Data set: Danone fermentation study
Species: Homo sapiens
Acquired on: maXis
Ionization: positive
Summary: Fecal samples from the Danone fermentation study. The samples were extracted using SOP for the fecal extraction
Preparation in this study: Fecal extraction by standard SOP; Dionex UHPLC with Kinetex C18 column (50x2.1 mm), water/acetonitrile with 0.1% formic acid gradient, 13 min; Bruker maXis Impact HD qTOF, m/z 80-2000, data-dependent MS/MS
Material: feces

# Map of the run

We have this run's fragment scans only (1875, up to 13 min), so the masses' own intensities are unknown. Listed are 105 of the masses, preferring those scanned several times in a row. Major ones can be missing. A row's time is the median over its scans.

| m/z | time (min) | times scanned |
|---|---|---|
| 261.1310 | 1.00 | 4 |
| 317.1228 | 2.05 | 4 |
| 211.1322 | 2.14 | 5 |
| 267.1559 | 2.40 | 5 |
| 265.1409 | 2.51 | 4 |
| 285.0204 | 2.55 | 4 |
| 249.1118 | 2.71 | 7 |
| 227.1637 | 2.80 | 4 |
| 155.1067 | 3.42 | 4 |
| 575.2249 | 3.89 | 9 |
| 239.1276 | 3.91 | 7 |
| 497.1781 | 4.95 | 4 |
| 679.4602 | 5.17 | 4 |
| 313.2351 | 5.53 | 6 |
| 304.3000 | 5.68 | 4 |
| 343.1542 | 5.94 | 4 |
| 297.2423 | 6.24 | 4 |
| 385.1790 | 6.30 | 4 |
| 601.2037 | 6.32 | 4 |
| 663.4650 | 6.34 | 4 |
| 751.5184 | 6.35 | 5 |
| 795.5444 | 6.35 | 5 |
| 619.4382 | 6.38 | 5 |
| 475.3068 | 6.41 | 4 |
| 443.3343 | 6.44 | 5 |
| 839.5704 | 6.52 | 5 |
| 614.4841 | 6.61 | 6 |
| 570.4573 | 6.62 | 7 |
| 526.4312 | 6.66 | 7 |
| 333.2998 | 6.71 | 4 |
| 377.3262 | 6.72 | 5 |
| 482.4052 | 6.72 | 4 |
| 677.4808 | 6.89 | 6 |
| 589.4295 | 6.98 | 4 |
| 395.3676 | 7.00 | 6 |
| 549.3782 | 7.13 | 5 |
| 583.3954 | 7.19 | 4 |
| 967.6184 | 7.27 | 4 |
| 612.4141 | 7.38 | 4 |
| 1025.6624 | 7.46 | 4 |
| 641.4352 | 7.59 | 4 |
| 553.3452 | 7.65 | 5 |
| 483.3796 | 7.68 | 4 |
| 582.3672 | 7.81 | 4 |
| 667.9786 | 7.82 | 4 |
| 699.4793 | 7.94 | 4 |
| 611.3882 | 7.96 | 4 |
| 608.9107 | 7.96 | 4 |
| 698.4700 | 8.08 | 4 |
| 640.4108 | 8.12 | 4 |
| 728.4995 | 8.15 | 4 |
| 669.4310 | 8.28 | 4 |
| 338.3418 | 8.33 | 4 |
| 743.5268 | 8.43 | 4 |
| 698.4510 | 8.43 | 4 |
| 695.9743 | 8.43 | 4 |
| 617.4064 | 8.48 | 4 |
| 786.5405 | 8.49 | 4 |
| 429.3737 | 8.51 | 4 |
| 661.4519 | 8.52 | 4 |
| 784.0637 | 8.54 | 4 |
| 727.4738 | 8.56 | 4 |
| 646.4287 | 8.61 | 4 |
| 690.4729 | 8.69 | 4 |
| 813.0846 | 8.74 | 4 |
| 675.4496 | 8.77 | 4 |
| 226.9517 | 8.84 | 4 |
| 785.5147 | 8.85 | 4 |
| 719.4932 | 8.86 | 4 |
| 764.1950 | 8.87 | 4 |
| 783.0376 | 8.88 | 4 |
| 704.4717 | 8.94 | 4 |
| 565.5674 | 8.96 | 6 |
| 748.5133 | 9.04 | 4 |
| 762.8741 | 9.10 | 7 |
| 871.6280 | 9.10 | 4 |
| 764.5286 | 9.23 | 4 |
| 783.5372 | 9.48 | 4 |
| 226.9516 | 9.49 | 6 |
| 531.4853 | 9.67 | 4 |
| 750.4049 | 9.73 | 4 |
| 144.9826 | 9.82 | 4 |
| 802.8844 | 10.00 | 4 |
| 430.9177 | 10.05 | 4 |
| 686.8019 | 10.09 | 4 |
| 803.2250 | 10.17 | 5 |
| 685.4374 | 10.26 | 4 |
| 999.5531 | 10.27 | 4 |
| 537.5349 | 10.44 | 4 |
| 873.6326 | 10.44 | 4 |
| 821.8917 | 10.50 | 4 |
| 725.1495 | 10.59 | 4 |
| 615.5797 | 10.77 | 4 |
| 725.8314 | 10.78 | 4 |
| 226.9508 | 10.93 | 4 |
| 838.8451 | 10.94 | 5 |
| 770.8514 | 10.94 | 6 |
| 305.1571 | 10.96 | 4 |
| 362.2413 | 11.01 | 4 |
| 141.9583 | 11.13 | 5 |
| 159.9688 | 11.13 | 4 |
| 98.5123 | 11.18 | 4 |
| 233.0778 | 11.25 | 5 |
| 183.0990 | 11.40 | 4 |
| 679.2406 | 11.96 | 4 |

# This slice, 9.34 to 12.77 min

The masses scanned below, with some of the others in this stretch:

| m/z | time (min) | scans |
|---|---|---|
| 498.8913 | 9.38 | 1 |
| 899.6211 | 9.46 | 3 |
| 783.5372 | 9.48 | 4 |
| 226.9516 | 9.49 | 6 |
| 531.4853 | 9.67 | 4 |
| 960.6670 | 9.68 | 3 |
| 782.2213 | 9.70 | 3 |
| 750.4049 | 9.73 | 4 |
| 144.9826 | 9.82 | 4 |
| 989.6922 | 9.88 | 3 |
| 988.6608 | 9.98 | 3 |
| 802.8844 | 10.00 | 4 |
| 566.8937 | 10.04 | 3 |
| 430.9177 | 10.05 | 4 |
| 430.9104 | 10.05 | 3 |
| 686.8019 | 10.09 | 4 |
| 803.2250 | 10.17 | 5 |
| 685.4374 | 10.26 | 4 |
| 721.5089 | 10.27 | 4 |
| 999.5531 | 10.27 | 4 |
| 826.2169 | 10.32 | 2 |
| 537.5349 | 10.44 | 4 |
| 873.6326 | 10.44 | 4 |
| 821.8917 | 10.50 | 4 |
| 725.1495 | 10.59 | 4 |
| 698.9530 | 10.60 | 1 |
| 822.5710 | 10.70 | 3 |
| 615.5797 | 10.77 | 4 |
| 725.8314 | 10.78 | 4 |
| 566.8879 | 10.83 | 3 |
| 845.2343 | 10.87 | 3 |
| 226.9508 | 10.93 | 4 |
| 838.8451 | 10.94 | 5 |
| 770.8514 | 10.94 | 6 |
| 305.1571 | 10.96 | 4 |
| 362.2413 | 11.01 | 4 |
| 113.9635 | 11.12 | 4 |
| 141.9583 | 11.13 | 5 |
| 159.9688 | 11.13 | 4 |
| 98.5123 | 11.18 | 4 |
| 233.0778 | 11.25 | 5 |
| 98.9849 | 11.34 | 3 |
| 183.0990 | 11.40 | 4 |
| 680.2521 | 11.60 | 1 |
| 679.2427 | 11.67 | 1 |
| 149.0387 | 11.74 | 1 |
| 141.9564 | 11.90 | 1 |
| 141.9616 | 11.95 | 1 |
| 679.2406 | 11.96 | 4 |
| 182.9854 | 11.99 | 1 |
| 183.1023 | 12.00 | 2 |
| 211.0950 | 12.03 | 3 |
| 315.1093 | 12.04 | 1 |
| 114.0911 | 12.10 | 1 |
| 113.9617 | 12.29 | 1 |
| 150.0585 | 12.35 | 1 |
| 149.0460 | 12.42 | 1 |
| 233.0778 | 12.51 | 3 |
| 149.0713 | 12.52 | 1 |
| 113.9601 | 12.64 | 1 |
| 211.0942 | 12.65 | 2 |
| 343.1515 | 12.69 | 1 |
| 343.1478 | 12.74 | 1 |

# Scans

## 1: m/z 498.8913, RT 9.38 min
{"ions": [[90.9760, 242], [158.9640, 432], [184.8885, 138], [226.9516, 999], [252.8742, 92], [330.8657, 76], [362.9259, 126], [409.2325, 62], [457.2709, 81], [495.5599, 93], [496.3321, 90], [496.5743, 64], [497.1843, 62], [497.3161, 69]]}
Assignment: Likely inorganic or metal-containing ion.

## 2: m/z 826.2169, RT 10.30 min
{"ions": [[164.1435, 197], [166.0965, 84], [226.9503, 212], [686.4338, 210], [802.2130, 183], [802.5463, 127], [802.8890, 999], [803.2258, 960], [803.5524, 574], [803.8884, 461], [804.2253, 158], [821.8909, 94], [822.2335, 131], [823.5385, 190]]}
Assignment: By mass alone: 166.0965 C8H12N3O+, 164.1435 C11H18N+.

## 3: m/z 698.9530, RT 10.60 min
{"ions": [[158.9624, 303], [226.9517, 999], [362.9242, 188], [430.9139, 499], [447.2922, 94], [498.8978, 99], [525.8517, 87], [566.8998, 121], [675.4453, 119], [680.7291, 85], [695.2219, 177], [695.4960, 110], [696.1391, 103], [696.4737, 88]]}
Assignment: Likely inorganic or metal-containing ion.

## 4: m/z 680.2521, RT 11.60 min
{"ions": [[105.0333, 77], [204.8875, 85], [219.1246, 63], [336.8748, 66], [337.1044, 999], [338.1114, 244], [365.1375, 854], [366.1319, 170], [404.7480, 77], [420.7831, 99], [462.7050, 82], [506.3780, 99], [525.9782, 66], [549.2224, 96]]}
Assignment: Candidate ion formulas, none certain: C30H43NNaO15+ 0.11.

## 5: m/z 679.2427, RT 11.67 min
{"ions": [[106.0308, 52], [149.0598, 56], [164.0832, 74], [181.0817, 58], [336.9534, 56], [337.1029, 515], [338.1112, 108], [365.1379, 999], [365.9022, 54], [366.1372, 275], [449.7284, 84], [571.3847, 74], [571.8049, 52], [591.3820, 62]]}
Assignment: Best ion formula, uncertain: C35H35N8O5S+. This scan alone may not settle the call.
Peaks: 181.0817 C5H13N2O5+
Structure candidates for C35H34N8O5S [M+H]+, most likely first: [C-]#[N+]C(=Cc1cc2c(s1)-c1ccc(N(C)CCOC(=O)NCc3ccc(COc4nc(N)nc5nc[nH]c45)cc3)cc1C2(C)C)C(=O)OC 15%; COC(=O)C(C#N)=Cc1cc2c(s1)-c1ccc(N(C)CCOC(=O)NCc3ccc(COc4nc(N)nc5nc[nH]c45)cc3)cc1C2(C)C 8%; other 77%

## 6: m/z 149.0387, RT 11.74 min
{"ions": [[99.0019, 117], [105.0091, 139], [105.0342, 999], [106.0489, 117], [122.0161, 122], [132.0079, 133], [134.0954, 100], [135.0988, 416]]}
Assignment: Unknown.

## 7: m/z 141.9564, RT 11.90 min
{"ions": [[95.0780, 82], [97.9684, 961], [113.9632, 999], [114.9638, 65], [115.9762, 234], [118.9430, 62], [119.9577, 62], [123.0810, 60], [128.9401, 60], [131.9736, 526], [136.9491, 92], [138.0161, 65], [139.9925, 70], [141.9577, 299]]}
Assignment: Likely inorganic or metal-containing ion.

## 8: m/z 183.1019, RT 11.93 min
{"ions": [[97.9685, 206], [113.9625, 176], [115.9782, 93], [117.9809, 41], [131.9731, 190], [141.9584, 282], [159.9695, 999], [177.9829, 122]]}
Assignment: Likely inorganic or metal-containing ion.

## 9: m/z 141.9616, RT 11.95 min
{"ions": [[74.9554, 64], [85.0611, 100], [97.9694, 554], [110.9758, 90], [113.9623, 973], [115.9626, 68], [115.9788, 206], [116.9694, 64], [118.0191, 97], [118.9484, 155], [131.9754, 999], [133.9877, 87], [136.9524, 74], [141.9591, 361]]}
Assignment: Likely inorganic or metal-containing ion.

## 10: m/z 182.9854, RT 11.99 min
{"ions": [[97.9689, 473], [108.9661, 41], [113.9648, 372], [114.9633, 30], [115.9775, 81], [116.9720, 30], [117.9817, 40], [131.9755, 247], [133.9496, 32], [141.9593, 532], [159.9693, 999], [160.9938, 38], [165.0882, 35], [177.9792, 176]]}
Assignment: Likely inorganic or metal-containing ion.

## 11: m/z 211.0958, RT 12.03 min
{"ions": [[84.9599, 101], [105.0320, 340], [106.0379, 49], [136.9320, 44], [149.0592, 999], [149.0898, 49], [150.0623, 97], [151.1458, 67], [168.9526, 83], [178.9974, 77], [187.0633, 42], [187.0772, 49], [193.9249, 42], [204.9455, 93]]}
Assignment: [M+H]+ of C11H14O4, probably 2-(2-Hydroxyethoxy)ethyl benzoate, O=C(OCCOCCO)c1ccccc1. Class: Benzene and substituted derivatives. This scan alone may not settle the call.
Peaks: 149.0592 C9H9O2+ (piece *CCOC(=O)c1ccccc1)
Structure candidates for C11H14O4 [M+H]+, most likely first: 2-(2-Hydroxyethoxy)ethyl benzoate, O=C(OCCOCCO)c1ccccc1 77%; other 23%

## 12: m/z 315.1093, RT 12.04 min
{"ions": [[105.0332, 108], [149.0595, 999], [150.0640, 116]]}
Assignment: Candidate ion formulas, none certain: C15H15N4O4+ 0.31.

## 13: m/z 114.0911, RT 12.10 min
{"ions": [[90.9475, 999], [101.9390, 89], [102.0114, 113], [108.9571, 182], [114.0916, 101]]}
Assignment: Best ion formula, uncertain: C6H12NO+.

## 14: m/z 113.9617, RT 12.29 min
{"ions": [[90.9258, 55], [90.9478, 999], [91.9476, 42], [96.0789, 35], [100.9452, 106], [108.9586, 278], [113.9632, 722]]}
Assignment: Likely inorganic or metal-containing ion. This scan alone may not settle the call.

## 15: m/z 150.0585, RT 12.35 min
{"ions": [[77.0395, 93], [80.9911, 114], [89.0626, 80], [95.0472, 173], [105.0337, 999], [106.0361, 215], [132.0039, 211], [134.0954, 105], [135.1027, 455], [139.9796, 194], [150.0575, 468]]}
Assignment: Best ion formula, uncertain: C5H12NO2S+. The call may need more than this one scan.

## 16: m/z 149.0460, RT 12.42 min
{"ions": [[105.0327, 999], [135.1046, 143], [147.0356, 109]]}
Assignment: C6H5N4O+; most likely C6H4N4O as [M+H]+. No structure assigned.
Peaks: 105.0327 C5H3N3+•

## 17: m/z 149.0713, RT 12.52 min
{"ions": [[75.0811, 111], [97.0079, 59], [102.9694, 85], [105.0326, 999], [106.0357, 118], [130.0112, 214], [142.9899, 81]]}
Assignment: Composition C8H9N2O+; not identified further. This scan alone may not settle the call.
Peaks: 105.0326 C7H5O+ (loss of CH4N2)

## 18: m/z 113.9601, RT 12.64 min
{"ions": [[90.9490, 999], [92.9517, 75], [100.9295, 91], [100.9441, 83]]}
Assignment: Likely inorganic or metal-containing ion. This scan alone may not settle the call.

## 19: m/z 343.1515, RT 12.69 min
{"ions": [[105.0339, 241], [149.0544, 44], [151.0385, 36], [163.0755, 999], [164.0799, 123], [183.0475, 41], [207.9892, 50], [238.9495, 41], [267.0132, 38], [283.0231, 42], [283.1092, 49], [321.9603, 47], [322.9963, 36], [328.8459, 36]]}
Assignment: [M+H]+ of C20H22O5, probably Di(propylene glycol) dibenzoate, CC(COCC(C)OC(=O)c1ccccc1)OC(=O)c1ccccc1. This scan alone may not settle the call.
Peaks: 105.0339 C7H5O+ benzoyl; 163.0755 C10H11O2+ (piece *CC(C)OC(=O)c1ccccc1)
Structure candidates for C20H22O5 [M+H]+, most likely first: Di(propylene glycol) dibenzoate, CC(COCC(C)OC(=O)c1ccccc1)OC(=O)c1ccccc1 75%; 2-(2-benzoyloxypropoxy)propyl benzoate, CC(COC(=O)c1ccccc1)OCC(C)OC(=O)c1ccccc1 4%; other 21%

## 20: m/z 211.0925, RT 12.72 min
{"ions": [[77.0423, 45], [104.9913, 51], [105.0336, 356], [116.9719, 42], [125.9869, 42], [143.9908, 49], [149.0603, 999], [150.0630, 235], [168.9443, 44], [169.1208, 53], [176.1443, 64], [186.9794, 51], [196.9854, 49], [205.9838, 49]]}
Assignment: Best ion formula, uncertain: C9H16NaO4+. The call may need more than this one scan.

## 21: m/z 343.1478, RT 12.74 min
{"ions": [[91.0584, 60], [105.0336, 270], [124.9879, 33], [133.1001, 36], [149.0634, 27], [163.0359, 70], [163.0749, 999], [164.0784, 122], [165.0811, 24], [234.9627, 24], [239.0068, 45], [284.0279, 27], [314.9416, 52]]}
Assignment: Candidate ion formulas, none certain: C13H24N2NaO7+ 0.11.

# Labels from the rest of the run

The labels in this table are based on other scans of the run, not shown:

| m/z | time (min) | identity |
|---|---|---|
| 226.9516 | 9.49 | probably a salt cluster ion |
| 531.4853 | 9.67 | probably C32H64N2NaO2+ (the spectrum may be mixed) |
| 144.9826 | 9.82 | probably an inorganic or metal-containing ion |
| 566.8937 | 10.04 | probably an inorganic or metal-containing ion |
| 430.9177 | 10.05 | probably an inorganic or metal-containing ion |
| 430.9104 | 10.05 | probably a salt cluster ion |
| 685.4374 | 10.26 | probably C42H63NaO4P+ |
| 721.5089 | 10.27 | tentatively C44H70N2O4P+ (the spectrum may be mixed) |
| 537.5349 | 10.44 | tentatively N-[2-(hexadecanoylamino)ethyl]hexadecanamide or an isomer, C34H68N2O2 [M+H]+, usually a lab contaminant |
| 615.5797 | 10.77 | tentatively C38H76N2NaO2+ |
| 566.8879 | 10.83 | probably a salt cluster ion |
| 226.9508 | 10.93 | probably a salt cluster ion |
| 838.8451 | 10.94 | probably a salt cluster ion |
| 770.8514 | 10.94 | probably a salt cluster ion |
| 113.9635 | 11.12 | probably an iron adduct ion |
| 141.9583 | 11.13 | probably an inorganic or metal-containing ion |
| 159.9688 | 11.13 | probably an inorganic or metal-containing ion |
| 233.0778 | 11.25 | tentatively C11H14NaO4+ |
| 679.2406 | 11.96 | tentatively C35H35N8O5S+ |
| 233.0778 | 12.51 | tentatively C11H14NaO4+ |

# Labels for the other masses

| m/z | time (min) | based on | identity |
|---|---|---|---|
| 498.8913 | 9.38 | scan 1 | probably an inorganic or metal-containing ion |
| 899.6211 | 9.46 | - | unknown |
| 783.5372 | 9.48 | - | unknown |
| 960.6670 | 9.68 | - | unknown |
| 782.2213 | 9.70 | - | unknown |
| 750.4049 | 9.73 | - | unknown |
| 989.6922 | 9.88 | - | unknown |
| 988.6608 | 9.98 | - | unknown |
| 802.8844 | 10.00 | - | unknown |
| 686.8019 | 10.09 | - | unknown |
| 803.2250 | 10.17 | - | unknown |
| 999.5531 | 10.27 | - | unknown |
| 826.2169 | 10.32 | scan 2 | unknown |
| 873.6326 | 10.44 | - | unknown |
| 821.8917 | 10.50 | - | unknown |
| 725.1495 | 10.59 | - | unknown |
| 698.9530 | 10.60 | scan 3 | probably an inorganic or metal-containing ion |
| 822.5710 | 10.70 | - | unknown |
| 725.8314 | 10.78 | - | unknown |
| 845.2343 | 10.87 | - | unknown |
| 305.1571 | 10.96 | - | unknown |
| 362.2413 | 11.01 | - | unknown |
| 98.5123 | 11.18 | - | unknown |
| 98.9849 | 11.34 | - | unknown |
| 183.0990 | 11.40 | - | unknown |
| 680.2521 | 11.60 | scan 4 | unknown |
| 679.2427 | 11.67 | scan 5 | tentatively C35H35N8O5S+ |
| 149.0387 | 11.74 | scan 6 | unknown |
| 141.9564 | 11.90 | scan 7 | probably an inorganic or metal-containing ion |
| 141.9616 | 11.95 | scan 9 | probably an inorganic or metal-containing ion |
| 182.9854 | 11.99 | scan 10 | probably an inorganic or metal-containing ion |
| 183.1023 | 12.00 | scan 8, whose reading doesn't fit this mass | unknown |
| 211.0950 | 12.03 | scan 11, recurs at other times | likely 2-(2-Hydroxyethoxy)ethyl benzoate, C11H14O4 [M+H]+, usually a lab contaminant (perhaps background, or a peak's tail) |
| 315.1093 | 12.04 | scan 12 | unknown |
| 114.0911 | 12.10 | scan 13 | tentatively C6H12NO+ |
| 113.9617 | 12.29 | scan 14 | probably an inorganic or metal-containing ion |
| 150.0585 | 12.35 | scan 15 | tentatively C5H12NO2S+ |
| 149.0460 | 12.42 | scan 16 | probably C6H4N4O [M+H]+ |
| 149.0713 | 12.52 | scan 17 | probably C8H9N2O+ |
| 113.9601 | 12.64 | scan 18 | probably an inorganic or metal-containing ion |
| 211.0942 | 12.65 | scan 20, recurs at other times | tentatively C9H16NaO4+ (perhaps background, or a peak's tail) |
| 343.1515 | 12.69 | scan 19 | likely Di(propylene glycol) dibenzoate, C20H22O5 [M+H]+, usually a lab contaminant |
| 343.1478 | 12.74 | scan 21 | unknown |